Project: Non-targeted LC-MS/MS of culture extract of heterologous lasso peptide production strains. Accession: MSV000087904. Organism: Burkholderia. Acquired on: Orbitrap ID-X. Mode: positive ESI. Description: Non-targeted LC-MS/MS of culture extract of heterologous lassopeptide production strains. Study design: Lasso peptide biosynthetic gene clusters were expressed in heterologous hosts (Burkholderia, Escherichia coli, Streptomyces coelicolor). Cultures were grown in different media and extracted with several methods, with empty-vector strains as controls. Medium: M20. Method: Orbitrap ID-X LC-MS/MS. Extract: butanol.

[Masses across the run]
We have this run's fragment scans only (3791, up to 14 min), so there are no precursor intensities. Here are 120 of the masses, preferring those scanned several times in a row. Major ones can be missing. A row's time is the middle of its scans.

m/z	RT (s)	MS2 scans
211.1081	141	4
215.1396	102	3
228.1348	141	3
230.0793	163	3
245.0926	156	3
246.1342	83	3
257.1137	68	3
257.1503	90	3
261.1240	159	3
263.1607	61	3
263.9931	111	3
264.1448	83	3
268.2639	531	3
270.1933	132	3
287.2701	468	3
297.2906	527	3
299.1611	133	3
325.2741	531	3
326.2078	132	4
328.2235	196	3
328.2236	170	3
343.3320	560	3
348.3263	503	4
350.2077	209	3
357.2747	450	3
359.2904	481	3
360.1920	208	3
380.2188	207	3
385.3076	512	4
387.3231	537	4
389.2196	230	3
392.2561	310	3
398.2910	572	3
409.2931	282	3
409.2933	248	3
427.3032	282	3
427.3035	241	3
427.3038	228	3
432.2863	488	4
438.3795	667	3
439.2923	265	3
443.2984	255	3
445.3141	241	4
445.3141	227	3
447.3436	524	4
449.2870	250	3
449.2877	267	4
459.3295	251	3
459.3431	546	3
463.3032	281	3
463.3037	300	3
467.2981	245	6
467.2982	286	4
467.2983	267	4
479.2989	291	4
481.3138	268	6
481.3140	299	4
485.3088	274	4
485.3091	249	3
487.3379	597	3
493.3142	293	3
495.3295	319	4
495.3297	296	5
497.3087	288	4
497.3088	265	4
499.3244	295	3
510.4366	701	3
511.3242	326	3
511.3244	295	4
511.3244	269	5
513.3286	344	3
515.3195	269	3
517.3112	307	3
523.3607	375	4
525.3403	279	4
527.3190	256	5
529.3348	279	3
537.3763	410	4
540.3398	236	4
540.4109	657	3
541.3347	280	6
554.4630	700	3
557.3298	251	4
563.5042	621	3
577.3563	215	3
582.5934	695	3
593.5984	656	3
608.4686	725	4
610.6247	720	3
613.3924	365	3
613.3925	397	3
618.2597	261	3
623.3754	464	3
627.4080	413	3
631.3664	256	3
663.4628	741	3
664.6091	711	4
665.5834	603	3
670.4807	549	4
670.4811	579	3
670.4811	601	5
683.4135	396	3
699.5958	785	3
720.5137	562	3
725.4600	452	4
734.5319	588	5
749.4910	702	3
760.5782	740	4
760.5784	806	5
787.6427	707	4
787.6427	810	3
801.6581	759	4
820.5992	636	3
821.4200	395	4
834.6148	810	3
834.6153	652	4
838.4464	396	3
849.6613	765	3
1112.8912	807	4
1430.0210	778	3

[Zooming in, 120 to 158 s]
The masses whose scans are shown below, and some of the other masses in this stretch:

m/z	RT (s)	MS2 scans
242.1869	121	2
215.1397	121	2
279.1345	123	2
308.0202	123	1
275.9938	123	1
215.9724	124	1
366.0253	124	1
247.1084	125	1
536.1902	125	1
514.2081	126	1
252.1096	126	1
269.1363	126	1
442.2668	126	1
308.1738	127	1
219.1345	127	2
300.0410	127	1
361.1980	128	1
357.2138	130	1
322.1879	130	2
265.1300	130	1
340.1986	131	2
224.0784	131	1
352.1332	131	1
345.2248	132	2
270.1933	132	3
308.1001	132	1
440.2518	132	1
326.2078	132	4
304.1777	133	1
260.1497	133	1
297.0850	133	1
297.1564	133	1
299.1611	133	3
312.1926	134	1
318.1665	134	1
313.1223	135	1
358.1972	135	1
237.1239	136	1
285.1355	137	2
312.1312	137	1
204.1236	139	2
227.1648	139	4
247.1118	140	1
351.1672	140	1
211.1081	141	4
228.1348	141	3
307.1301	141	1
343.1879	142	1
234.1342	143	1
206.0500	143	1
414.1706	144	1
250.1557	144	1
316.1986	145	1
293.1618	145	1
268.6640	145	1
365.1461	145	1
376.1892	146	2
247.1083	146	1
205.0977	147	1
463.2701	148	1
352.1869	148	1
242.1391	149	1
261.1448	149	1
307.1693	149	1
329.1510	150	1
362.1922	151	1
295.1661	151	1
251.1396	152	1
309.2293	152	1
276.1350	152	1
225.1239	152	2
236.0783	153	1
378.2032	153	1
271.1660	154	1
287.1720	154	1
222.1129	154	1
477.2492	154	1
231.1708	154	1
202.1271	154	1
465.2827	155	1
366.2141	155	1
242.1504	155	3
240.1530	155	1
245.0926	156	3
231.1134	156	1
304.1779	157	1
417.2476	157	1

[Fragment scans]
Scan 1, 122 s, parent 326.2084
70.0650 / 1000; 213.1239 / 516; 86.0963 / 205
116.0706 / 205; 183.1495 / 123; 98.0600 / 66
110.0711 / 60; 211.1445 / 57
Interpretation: Tentatively Ile-Pro-Pro, CCC(C)C(N)C(=O)N1CCCC1C(=O)N1CCCC1C(=O)O or a related isomer (C16H27N3O4, [M+H]+). Confidence 0.57. Likely class: Polypeptides.
Peak assignments:
213.1239 C10H17N2O3+
211.1445 C11H19N2O2+
183.1495 C10H19N2O+
116.0706 C5H10NO2+
110.0711 C5H8N3+
98.0600 C5H8NO+
86.0963 C5H12N+
70.0650 C4H8N+

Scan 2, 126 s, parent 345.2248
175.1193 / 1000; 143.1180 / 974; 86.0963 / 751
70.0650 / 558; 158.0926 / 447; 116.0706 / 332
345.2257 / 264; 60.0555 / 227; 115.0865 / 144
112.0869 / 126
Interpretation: Tentatively Gly-Ile-Arg, CCC(C)C(NC(=O)CN)C(=O)NC(CCCN=C(N)N)C(=O)O or a related isomer (C14H28N6O4, [M+H]+). Confidence 0.52. Likely class: Polypeptides.
Peak assignments:
345.2257 C14H29N6O4+ (precursor)
175.1193 C6H15N4O2+
158.0926 C6H12N3O2+
143.1180 C7H15N2O+
116.0706 C5H10NO2+
115.0865 C5H11N2O+
112.0869 C5H10N3+
86.0963 C5H12N+
70.0650 C4H8N+

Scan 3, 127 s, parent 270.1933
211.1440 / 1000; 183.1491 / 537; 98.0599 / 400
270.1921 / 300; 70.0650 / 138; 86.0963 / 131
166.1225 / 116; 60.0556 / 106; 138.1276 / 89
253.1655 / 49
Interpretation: C12H24N5O2+; most likely C12H23N5O2 as [M+H]+. No structure assigned. Confidence 1.00. Likely class: Carboxylic acids and derivatives.
Peak assignments:
270.1921 C12H24N5O2+ (precursor)
253.1655 C12H21N4O2+
211.1440 C11H19N2O2+
183.1491 C10H19N2O+
166.1225 C10H16NO+
138.1276 C9H16N+
98.0599 C5H8NO+
86.0963 C5H12N+
70.0650 C4H8N+
Structure candidates for C12H23N5O2 [M+H]+, most likely first:
cyclo(L-Leu-Arg), CC(C)CC1NC(=O)C(CCCNC(=N)N)NC1=O 44%
CCC(C)C1NC(=O)C(CCCNC(=N)N)NC1=O (in silico) 7%
none of these 49%

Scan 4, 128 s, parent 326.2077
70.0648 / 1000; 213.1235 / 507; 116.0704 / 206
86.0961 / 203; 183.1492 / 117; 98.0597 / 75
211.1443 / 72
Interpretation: Tentatively Ile-Pro-Pro, CCC(C)C(N)C(=O)N1CCCC1C(=O)N1CCCC1C(=O)O or a related isomer (C16H27N3O4, [M+H]+). Confidence 0.57. Likely class: Polypeptides.
Peak assignments:
213.1235 C10H17N2O3+
211.1443 C11H19N2O2+
183.1492 C10H19N2O+
116.0704 C5H10NO2+
98.0597 C5H8NO+
86.0961 C5H12N+
70.0648 C4H8N+

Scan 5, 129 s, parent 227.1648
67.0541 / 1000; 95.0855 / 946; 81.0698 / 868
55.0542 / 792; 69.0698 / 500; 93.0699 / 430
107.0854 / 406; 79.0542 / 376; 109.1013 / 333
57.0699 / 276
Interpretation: By mass alone: 109.1013 C8H13+, 107.0854 C8H11+, 95.0855 C7H11+, 93.0699 C7H9+, 81.0698 C6H9+, 79.0542 C6H7+, 69.0698 C5H9+, 67.0541 C5H7+, 57.0699 C4H9+, 55.0542 C4H7+.

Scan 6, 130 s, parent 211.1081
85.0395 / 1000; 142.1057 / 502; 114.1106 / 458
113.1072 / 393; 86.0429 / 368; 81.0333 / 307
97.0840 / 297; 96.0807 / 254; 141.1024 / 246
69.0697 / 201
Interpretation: Ion formula probably C10H15N2O3+. Confidence 0.65.
Peak assignments:
141.1024 C7H13N2O+
113.1072 C6H13N2+
96.0807 C6H10N+
85.0395 C3H5N2O+
81.0333 C5H5O+
69.0697 C5H9+

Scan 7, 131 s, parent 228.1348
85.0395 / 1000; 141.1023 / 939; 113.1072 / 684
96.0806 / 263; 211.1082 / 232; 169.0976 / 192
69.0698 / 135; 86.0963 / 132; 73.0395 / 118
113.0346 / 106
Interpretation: C10H18N3O3+; most likely C10H17N3O3 as [M+H]+. No structure assigned. Confidence 0.86. Likely class: Carboxylic acids and derivatives.
Peak assignments:
211.1082 C10H15N2O3+
169.0976 C8H13N2O2+
141.1023 C7H13N2O+
113.1072 C6H13N2+
113.0346 C4H5N2O2+
96.0806 C6H10N+
86.0963 C5H12N+
85.0395 C3H5N2O+
73.0395 C2H5N2O+
69.0698 C5H9+
Structure candidates for C10H17N3O3 [M+H]+, most likely first:
Cordycedipeptide A, CCC(C)C1NC(=O)C(CC(N)=O)NC1=O 39%
CC(C)CC1NC(=O)C(CC(N)=O)NC1=O 20%
none of these 41%

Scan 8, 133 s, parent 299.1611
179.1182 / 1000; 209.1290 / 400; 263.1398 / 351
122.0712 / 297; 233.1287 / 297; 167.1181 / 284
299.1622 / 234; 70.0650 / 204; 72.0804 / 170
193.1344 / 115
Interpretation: C14H23N2O5+; most likely C14H22N2O5 as [M+H]+. No structure assigned. Confidence 0.74.
Peak assignments:
299.1622 C14H23N2O5+ (precursor)
263.1398 C14H19N2O3+
233.1287 C13H17N2O2+
209.1290 C11H17N2O2+
193.1344 C11H17N2O+
179.1182 C10H15N2O+
167.1181 C9H15N2O+
72.0804 C4H10N+
70.0650 C4H8N+

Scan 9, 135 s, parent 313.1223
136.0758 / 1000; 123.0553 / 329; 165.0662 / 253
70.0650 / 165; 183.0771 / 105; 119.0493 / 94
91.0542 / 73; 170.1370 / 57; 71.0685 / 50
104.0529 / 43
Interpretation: Tentatively Tyr-Met, CSCCC(NC(=O)C(N)Cc1ccc(O)cc1)C(=O)O or a related isomer (C14H20N2O4S, [M+H]+). Confidence 0.59. Likely class: Carboxylic acids and derivatives.
Peak assignments:
183.0771 C8H11N2O3+
165.0662 C8H9N2O2+
136.0758 C8H10NO+
123.0553 C6H7N2O+
119.0493 C8H7O+
104.0529 C4H10NS+
91.0542 C7H7+
70.0650 C4H8N+

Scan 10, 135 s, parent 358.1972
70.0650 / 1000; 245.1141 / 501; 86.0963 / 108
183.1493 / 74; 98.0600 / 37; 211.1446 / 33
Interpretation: Tentatively Ile-Pro-Glu, CCC(C)C(N)C(=O)N1CCCC1C(=O)NC(CCC(=O)O)C(=O)O or a related isomer (C16H27N3O6, [M+H]+). Confidence 0.53.
Peak assignments:
245.1141 C10H17N2O5+
183.1493 C10H19N2O+
86.0963 C5H12N+
70.0650 C4H8N+
Structure candidates for C16H27N3O6 [M+H]+, most likely first:
Ile-Pro-Glu, CCC(C)C(N)C(=O)N1CCCC1C(=O)NC(CCC(=O)O)C(=O)O 13%
Leu-Pro-Glu, CC(C)CC(N)C(=O)N1CCCC1C(=O)NC(CCC(=O)O)C(=O)O 10%
none of these 77%

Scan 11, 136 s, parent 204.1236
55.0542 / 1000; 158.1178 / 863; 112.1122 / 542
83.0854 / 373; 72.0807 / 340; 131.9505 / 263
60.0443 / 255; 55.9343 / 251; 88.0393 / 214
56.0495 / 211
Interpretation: The ion is C9H18NO4+. Confidence 1.00. Likely class: Carboxylic acids and derivatives.
Peak assignments:
158.1178 C8H16NO2+
112.1122 C7H14N+
88.0393 C3H6NO2+
83.0854 C6H11+
72.0807 C4H10N+
60.0443 C2H6NO+
56.0495 C3H6N+
55.0542 C4H7+

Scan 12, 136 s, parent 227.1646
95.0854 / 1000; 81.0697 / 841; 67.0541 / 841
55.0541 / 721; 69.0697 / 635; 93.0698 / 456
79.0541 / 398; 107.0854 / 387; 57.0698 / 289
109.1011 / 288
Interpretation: By mass alone: 109.1011 C8H13+, 107.0854 C8H11+, 95.0854 C7H11+, 93.0698 C7H9+, 81.0697 C6H9+, 79.0541 C6H7+, 69.0697 C5H9+, 67.0541 C5H7+, 57.0698 C4H9+, 55.0541 C4H7+.

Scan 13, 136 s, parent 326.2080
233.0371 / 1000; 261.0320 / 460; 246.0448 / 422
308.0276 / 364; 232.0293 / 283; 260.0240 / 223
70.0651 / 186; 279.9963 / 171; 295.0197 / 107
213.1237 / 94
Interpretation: The ion is C16H28N3O4+. A better scan would help confirm this. Much of the strong signal is not assigned to this ion.

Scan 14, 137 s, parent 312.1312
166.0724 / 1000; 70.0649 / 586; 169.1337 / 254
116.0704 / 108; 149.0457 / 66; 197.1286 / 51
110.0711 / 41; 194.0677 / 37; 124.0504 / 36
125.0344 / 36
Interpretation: Ion formula probably C12H18N5O5+. Confidence 0.51.
Peak assignments:
197.1286 C10H17N2O2+
169.1337 C9H17N2O+
166.0724 C6H8N5O+
149.0457 C6H5N4O+
116.0704 C5H10NO2+
110.0711 C5H8N3+
70.0649 C4H8N+

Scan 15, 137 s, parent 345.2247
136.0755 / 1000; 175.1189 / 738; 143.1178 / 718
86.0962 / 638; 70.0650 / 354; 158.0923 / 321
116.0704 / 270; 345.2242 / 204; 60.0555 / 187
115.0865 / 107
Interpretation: Tentatively Gly-Ile-Arg, CCC(C)C(NC(=O)CN)C(=O)NC(CCCN=C(N)N)C(=O)O or a related isomer (C14H28N6O4, [M+H]+). Confidence 0.51. Likely class: Polypeptides.
Peak assignments:
345.2242 C14H29N6O4+ (precursor)
175.1189 C6H15N4O2+
158.0923 C6H12N3O2+
143.1178 C7H15N2O+
136.0755 C8H10NO+
116.0704 C5H10NO2+
115.0865 C5H11N2O+
86.0962 C5H12N+
70.0650 C4H8N+

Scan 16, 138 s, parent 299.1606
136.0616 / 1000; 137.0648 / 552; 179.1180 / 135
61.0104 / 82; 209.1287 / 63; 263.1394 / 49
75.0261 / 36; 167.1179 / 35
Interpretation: Ion formula probably C14H23N2O5+. A better scan would help confirm this.

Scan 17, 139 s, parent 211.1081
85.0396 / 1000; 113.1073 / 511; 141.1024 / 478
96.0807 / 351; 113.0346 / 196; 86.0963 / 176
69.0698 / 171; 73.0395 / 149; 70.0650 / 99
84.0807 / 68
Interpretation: Comes out with scan 7, and together they fit one molecule, C10H17N3O3, as [M+H]+ there and [M+H-NH3]+ here. So this ion is probably C10H15N2O3+.
Peak assignments:
141.1024 C7H13N2O+
113.1073 C6H13N2+
113.0346 C4H5N2O2+
96.0807 C6H10N+
86.0963 C5H12N+
85.0396 C3H5N2O+
84.0807 C5H10N+
73.0395 C2H5N2O+
70.0650 C4H8N+
69.0698 C5H9+

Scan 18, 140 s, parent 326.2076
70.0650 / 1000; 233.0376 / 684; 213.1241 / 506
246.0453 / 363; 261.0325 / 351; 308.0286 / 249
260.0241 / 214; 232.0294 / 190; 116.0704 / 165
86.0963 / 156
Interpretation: Tentatively Ile-Pro-Pro, CCC(C)C(N)C(=O)N1CCCC1C(=O)N1CCCC1C(=O)O or a related isomer (C16H27N3O4, [M+H]+).

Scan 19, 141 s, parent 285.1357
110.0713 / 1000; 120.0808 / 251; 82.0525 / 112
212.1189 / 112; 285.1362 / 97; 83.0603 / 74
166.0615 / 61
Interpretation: [M+H]+ of C15H16N4O2; probably CYCLO(-HIS-PHE), O=C1NC(Cc2cnc[nH]2)C(=O)NC1Cc1ccccc1 or a near isomer. Confidence 0.71. Likely class: Carboxylic acids and derivatives.
Peak assignments:
285.1362 C15H17N4O2+ (precursor)
212.1189 C13H14N3+
166.0615 C7H8N3O2+
120.0808 C8H10N+
110.0713 C5H8N3+
83.0603 C4H7N2+

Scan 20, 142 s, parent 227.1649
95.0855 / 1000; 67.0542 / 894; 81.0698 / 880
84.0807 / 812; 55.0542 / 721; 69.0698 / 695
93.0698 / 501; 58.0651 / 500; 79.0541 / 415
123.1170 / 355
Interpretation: By mass alone: 123.1170 C9H15+, 95.0855 C7H11+, 93.0698 C7H9+, 81.0698 C6H9+, 79.0541 C6H7+, 69.0698 C5H9+, 67.0542 C5H7+, 55.0542 C4H7+.

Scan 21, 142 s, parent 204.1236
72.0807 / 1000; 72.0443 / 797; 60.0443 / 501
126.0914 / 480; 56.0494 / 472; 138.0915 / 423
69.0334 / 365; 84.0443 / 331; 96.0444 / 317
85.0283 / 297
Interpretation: The ion is C9H18NO4+. Confidence 1.00.
Peak assignments:
138.0915 C8H12NO+
126.0914 C7H12NO+
96.0444 C5H6NO+
85.0283 C4H5O2+
84.0443 C4H6NO+
72.0807 C4H10N+
72.0443 C3H6NO+
69.0334 C4H5O+
60.0443 C2H6NO+
56.0494 C3H6N+

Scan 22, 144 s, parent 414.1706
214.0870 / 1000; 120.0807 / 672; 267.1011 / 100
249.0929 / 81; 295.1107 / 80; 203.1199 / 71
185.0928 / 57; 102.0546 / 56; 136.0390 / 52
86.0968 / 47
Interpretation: Ranked ion formulas (unconfirmed): C18H28N3O6S+, score 0.20. By mass alone: 120.0807 C8H10N+, 102.0546 C4H8NO2+. Possible markers: 120.0807 (phenylalanine immonium).

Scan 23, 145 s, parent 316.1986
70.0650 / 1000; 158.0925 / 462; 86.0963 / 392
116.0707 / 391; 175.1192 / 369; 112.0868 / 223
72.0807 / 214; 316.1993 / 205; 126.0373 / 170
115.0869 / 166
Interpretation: C13H26N5O4+; most likely C13H25N5O4 as [M+H]+. No structure assigned. Confidence 0.87. Likely class: Carboxylic acids and derivatives.
Peak assignments:
316.1993 C13H26N5O4+ (precursor)
175.1192 C6H15N4O2+
158.0925 C6H12N3O2+
116.0707 C5H10NO2+
115.0869 C5H11N2O+
112.0868 C5H10N3+
86.0963 C5H12N+
72.0807 C4H10N+
70.0650 C4H8N+

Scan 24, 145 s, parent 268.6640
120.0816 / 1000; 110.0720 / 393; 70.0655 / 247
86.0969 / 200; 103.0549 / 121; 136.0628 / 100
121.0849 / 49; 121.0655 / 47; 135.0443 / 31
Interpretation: Unknown.

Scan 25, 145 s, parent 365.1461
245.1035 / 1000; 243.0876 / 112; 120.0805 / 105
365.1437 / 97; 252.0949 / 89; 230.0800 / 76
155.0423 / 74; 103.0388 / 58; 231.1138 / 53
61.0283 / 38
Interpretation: Ion formula probably C16H21N4O6+. Confidence 0.83.
Peak assignments:
365.1437 C16H21N4O6+ (precursor)
245.1035 C12H13N4O2+
243.0876 C12H11N4O2+
231.1138 C13H15N2O2+
120.0805 C8H10N+
103.0388 C4H7O3+
Structure candidates for C16H20N4O6 [M+H]+, most likely first:
CC1=CC2=Nc3c([nH]c(=O)[nH]c3=O)N(C(O)C(O)C(O)CO)C2C=C1C 14%
none of these 86%

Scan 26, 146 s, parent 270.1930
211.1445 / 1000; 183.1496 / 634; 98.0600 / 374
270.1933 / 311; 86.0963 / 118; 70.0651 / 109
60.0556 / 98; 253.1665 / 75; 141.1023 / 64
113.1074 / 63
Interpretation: C12H24N5O2+; most likely C12H23N5O2 as [M+H]+. No structure assigned. Confidence 1.00. Likely class: Carboxylic acids and derivatives.
Peak assignments:
270.1933 C12H24N5O2+ (precursor)
253.1665 C12H21N4O2+
211.1445 C11H19N2O2+
183.1496 C10H19N2O+
141.1023 C7H13N2O+
113.1074 C6H13N2+
98.0600 C5H8NO+
86.0963 C5H12N+
70.0651 C4H8N+
Structure candidates for C12H23N5O2 [M+H]+, most likely first:
cyclo(L-Leu-Arg), CC(C)CC1NC(=O)C(CCCNC(=N)N)NC1=O 44%
CCC(C)C1NC(=O)C(CCCNC(=N)N)NC1=O (in silico) 7%
none of these 49%

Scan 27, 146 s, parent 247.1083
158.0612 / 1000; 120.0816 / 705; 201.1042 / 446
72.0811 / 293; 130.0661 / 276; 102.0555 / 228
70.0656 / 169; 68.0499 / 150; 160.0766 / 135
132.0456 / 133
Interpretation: C13H15N2O3+; most likely C13H14N2O3 as [M+H]+. No structure assigned. Confidence 0.72.
Peak assignments:
160.0766 C10H10NO+
130.0661 C9H8N+
120.0816 C8H10N+
102.0555 C4H8NO2+
72.0811 C4H10N+
70.0656 C4H8N+
68.0499 C4H6N+
Structure candidates for C13H14N2O3 [M+H]+, most likely first:
CC1NC(C(=O)O)CC12C(=O)Nc1ccccc12 (in silico) 15%
none of these 85%

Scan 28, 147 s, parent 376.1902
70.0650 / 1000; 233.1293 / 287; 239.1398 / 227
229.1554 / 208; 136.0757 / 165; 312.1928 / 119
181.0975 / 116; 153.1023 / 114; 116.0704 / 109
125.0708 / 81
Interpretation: C16H30N3O5S+; most likely C16H29N3O5S as [M+H]+. No structure assigned. Confidence 0.71.
Peak assignments:
312.1928 C15H26N3O4+
239.1398 C12H19N2O3+
233.1293 C13H17N2O2+
229.1554 C11H21N2O3+
181.0975 C9H13N2O2+
153.1023 C8H13N2O+
136.0757 C8H10NO+
125.0708 C6H9N2O+
116.0704 C5H10NO2+
70.0650 C4H8N+

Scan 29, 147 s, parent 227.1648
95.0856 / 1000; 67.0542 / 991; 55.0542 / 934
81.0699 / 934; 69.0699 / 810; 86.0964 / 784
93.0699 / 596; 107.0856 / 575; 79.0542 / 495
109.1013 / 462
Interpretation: By mass alone: 109.1013 C8H13+, 107.0856 C8H11+, 95.0856 C7H11+, 93.0699 C7H9+, 81.0699 C6H9+, 79.0542 C6H7+, 69.0699 C5H9+, 67.0542 C5H7+, 55.0542 C4H7+.

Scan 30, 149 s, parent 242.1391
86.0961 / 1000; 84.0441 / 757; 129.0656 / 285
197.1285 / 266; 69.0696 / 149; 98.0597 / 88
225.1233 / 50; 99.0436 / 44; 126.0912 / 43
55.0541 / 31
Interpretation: Ion formula probably C12H20NO4+. Confidence 0.58.
Peak assignments:
126.0912 C7H12NO+
99.0436 C5H7O2+
98.0597 C5H8NO+
86.0961 C5H12N+
84.0441 C4H6NO+
69.0696 C5H9+

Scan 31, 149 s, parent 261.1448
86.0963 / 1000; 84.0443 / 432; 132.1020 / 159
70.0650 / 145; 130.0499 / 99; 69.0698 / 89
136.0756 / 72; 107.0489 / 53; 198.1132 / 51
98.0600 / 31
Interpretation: Formula C11H20N2O5, ion [M+H]+. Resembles gamma-Glutamylleucine (C(C(C)C)C(N=C(O)CCC(N)C(=O)O)C(=O)O) but not peak for peak; possibly an isomer. Belongs to Carboxylic acids and derivatives.
Peak assignments:
198.1132 C10H16NO3+
132.1020 C6H14NO2+
130.0499 C5H8NO3+
86.0963 C5H12N+
84.0443 C4H6NO+

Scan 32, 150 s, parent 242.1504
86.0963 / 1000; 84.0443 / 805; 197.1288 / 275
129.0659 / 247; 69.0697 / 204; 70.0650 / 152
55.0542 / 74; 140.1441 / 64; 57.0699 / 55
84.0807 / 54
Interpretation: Tentatively CC(C)CC1NC(=O)C(CCC(N)=O)NC1=O or a related isomer (C11H19N3O3, [M+H]+). Confidence 0.61. Likely class: Carboxylic acids and derivatives.
Peak assignments:
197.1288 C10H17N2O2+
140.1441 C9H18N+
129.0659 C5H9N2O2+
86.0963 C5H12N+
84.0807 C5H10N+
84.0443 C4H6NO+
70.0650 C4H8N+
69.0697 C5H9+
57.0699 C4H9+
55.0542 C4H7+

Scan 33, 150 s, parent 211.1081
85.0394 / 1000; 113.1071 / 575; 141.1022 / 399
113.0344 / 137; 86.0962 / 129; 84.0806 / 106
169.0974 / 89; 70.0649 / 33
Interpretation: This mass peaks at the same time as that of scan 7, and the two masses fit one molecule, C10H17N3O3, as [M+H]+ there and [M+H-NH3]+ here. So this ion is probably C10H15N2O3+.
Peak assignments:
169.0974 C8H13N2O2+
141.1022 C7H13N2O+
113.1071 C6H13N2+
113.0344 C4H5N2O2+
86.0962 C5H12N+
85.0394 C3H5N2O+
84.0806 C5H10N+

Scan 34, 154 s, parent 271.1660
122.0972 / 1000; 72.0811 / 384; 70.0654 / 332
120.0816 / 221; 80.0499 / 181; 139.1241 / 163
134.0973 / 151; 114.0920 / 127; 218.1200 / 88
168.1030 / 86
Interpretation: Ion formula probably C13H23N2O4+. Confidence 0.84.
Peak assignments:
134.0973 C9H12N+
122.0972 C8H12N+
120.0816 C8H10N+
114.0920 C6H12NO+
80.0499 C5H6N+
72.0811 C4H10N+
70.0654 C4H8N+

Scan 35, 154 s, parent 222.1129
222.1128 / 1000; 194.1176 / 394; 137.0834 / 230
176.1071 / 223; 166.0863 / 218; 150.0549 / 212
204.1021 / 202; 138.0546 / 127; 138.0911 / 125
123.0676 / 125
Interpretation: C12H16NO3+; most likely C12H15NO3 as [M+H]+. No structure assigned. Confidence 0.85.
Peak assignments:
222.1128 C12H16NO3+ (precursor)
204.1021 C12H14NO2+
194.1176 C11H16NO2+
176.1071 C11H14NO+
166.0863 C9H12NO2+
150.0549 C8H8NO2+
138.0911 C8H12NO+
138.0546 C7H8NO2+
137.0834 C8H11NO+•
123.0676 C7H9NO+•

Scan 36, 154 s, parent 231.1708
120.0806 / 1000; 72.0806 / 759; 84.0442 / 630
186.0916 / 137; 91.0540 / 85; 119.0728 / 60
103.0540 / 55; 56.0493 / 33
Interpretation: C11H23N2O3+; most likely C11H22N2O3 as [M+H]+. No structure assigned. Confidence 0.89. Likely class: Carboxylic acids and derivatives.
Peak assignments:
120.0806 C8H10N+
103.0540 C8H7+
91.0540 C7H7+
84.0442 C4H6NO+
72.0806 C4H10N+

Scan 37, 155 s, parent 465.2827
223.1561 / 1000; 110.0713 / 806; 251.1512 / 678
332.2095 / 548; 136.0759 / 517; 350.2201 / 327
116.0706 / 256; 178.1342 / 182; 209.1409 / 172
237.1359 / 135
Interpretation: C22H37N6O5+; most likely C22H36N6O5 as [M+H]+. No structure assigned. Confidence 0.98. Likely class: Polypeptides.
Peak assignments:
237.1359 C13H19NO3+•
223.1561 C11H19N4O+
209.1409 C12H19NO2+•
178.1342 C10H16N3+
136.0759 C8H10NO+
116.0706 C5H10NO2+
110.0713 C5H8N3+

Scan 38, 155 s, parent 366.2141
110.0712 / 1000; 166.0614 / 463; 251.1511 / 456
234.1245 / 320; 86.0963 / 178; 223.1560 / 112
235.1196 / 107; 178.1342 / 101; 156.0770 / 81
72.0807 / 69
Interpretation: Tentatively CC(C)CC(N)C(=O)NC(Cc1cnc[nH]1)C(=O)N1CCCC1C(=O)O or a related isomer (C17H27N5O4, [M+H]+). Confidence 0.53.
Peak assignments:
251.1511 C12H19N4O2+
235.1196 C11H15N4O2+
234.1245 C12H16N3O2+
223.1560 C11H19N4O+
178.1342 C10H16N3+
166.0614 C7H8N3O2+
156.0770 C6H10N3O2+
110.0712 C5H8N3+
86.0963 C5H12N+
72.0807 C4H10N+
Structure candidates for C17H27N5O4 [M+H]+, most likely first:
CC(C)CC(N)C(=O)NC(Cc1cnc[nH]1)C(=O)N1CCCC1C(=O)O 22%
CCC(C)C(N)C(=O)NC(Cc1cnc[nH]1)C(=O)N1CCCC1C(=O)O 17%
none of these 61%

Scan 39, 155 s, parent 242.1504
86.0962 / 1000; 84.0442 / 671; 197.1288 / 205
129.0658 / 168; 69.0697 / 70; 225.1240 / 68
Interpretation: Tentatively CC(C)CC1NC(=O)C(CCC(N)=O)NC1=O or a related isomer (C11H19N3O3, [M+H]+). Confidence 0.63. Likely class: Carboxylic acids and derivatives.
Peak assignments:
225.1240 C11H17N2O3+
197.1288 C10H17N2O2+
129.0658 C5H9N2O2+
86.0962 C5H12N+
84.0442 C4H6NO+
69.0697 C5H9+

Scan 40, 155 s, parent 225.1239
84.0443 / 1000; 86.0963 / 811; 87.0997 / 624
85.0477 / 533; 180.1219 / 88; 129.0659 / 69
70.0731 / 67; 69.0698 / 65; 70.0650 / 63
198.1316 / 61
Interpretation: Elutes with scan 32, and the two masses fit one molecule, C11H19N3O3, as [M+H]+ there and [M+H-NH3]+ here. That would make the ion C11H17N2O3+.
Peak assignments:
129.0659 C5H9N2O2+
86.0963 C5H12N+
84.0443 C4H6NO+
70.0650 C4H8N+
69.0698 C5H9+
Structure candidates for C11H18N2O4 [M+H-H2O]+, most likely first:
Pyroglutamylleucine, CC(C)CC(NC(=O)C1CCC(=O)N1)C(=O)O 17%
PyroglutamylIsoleucine, CCC(C)C(NC(=O)C1CCC(=O)N1)C(=O)O 4%
none of these 79%

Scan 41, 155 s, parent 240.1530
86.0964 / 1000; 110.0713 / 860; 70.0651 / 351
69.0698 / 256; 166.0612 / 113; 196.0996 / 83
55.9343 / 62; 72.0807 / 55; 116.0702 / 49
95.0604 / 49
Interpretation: Ranked ion formulas (unconfirmed): C12H22N3S+, score 0.55. Top candidate: [M+H]+ of C12H21N3S. If C12H22N3S+: assigned ions: 110.0713 C5H8N3+, 95.0604 C5H7N2+, 86.0964 C5H12N+, 72.0807 C4H10N+, 70.0651 C4H8N+, 69.0698 C5H9+.

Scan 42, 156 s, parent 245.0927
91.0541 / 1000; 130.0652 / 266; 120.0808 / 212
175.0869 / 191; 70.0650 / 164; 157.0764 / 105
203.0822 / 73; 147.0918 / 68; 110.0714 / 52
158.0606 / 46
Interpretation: C13H13N2O3+; most likely C13H12N2O3 as [M+H]+. No structure assigned. Confidence 0.71.
Peak assignments:
203.0822 C11H11N2O2+
175.0869 C10H11N2O+
158.0606 C10H8NO+
157.0764 C10H9N2+
147.0918 C9H11N2+
130.0652 C9H8N+
120.0808 C8H10N+
91.0541 C7H7+
70.0650 C4H8N+
Structure candidates, most likely first:
1-acetyl-3-benzylidenepiperazine-2,5-dione, CC(=O)N1CC(=O)NC(=Cc2ccccc2)C1=O as [M+H]+ 18%
O=C(O)CC1NC(=O)C(Cc2ccccc2)NC1=O as [M+H-H2O]+ 11%
none of these 71%

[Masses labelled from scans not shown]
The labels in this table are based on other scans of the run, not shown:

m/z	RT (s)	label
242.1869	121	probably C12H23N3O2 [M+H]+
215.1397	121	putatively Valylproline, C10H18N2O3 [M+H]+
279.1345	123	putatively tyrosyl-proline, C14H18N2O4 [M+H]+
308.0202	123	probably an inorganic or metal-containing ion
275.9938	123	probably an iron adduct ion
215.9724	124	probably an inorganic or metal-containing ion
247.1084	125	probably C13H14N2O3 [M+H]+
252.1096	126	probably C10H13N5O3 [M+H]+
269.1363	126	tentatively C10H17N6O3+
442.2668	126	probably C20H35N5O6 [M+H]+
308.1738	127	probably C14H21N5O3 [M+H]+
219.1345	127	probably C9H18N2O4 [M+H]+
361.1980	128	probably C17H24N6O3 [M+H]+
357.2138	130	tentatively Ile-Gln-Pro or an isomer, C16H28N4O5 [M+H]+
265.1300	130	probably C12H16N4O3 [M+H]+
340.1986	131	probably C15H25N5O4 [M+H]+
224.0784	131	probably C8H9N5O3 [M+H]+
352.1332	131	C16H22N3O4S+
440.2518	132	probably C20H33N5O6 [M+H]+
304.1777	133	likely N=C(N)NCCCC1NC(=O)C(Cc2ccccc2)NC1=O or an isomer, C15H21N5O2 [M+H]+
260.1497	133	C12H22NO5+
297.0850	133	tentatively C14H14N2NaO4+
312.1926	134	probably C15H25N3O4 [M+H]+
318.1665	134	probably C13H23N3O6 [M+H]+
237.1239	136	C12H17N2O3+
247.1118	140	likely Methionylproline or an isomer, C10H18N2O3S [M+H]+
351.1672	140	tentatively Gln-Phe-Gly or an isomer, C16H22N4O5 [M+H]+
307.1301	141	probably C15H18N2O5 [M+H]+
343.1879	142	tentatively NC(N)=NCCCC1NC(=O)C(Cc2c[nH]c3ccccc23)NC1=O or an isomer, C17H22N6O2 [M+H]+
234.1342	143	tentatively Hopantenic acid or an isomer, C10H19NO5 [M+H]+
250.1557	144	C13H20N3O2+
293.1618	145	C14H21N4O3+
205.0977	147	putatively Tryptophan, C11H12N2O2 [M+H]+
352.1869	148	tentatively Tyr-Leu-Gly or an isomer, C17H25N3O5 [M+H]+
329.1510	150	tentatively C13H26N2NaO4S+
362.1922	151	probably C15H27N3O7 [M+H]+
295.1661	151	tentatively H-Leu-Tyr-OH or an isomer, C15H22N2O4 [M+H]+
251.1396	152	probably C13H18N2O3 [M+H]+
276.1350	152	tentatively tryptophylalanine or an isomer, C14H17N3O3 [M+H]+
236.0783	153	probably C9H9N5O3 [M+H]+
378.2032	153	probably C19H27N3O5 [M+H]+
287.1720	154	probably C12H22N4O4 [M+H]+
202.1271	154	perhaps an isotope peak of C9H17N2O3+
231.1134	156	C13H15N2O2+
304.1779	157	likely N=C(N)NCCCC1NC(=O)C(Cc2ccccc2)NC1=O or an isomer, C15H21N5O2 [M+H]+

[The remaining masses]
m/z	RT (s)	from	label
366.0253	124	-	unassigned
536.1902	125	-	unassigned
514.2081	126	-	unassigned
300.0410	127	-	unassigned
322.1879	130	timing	probably [M+H-H2O]+ of the molecule that gives 340.1986 (C15H25N5O4)
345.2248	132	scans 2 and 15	tentatively Gly-Ile-Arg or an isomer, C14H28N6O4 [M+H]+
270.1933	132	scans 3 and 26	probably C12H23N5O2 [M+H]+
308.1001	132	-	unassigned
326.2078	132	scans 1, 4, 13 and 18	tentatively Ile-Pro-Pro or an isomer, C16H27N3O4 [M+H]+
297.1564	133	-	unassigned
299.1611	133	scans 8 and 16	probably C14H22N2O5 [M+H]+
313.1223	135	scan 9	tentatively Tyr-Met or an isomer, C14H20N2O4S [M+H]+
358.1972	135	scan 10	tentatively Ile-Pro-Glu or an isomer, C16H27N3O6 [M+H]+
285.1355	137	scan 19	likely CYCLO(-HIS-PHE) or an isomer, C15H16N4O2 [M+H]+
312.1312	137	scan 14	tentatively C12H18N5O5+
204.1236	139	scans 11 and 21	C9H18NO4+
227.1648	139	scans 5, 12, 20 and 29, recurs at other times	unassigned (perhaps background, or a peak's tail)
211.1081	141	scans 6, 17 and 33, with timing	probably [M+H-NH3]+ of the molecule that gives 228.1348 (C10H17N3O3)
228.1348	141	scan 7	probably C10H17N3O3 [M+H]+
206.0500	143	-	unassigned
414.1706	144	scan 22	unassigned
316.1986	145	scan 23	probably C13H25N5O4 [M+H]+
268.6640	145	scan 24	unassigned
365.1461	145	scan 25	tentatively C16H21N4O6+
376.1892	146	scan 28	probably C16H29N3O5S [M+H]+
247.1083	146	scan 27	probably C13H14N2O3 [M+H]+
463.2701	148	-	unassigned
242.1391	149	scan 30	tentatively C12H20NO4+
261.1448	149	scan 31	tentatively gamma-Glutamylleucine or an isomer, C11H20N2O5 [M+H]+
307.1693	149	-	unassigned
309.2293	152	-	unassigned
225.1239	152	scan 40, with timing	probably [M+H-NH3]+ of the molecule that gives 242.1504 (tentatively CC(C)CC1NC(=O)C(CCC(N)=O)NC1=O or an isomer)
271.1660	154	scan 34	tentatively C13H23N2O4+
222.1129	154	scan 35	probably C12H15NO3 [M+H]+
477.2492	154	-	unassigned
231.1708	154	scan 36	probably C11H22N2O3 [M+H]+
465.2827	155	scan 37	probably C22H36N6O5 [M+H]+
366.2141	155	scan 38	tentatively CC(C)CC(N)C(=O)NC(Cc1cnc[nH]1)C(=O)N1CCCC1C(=O)O or an isomer, C17H27N5O4 [M+H]+
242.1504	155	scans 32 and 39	tentatively CC(C)CC1NC(=O)C(CCC(N)=O)NC1=O or an isomer, C11H19N3O3 [M+H]+
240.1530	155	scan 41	unassigned
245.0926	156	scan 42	probably C13H12N2O3 [M+H]+
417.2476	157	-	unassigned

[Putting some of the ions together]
- At 131 s, 2 masses probably come from one molecule, C15H25N5O4: 340.1986 [M+H]+ and 322.1879 [M+H-H2O]+.
- At 141 s, 2 masses probably come from one molecule, C10H17N3O3: 228.1348 [M+H]+ and 211.1081 [M+H-NH3]+.
- At 155 s, 2 masses probably come from one molecule, tentatively CC(C)CC1NC(=O)C(CCC(N)=O)NC1=O or an isomer (C11H19N3O3): 242.1504 [M+H]+ and 225.1239 [M+H-NH3]+.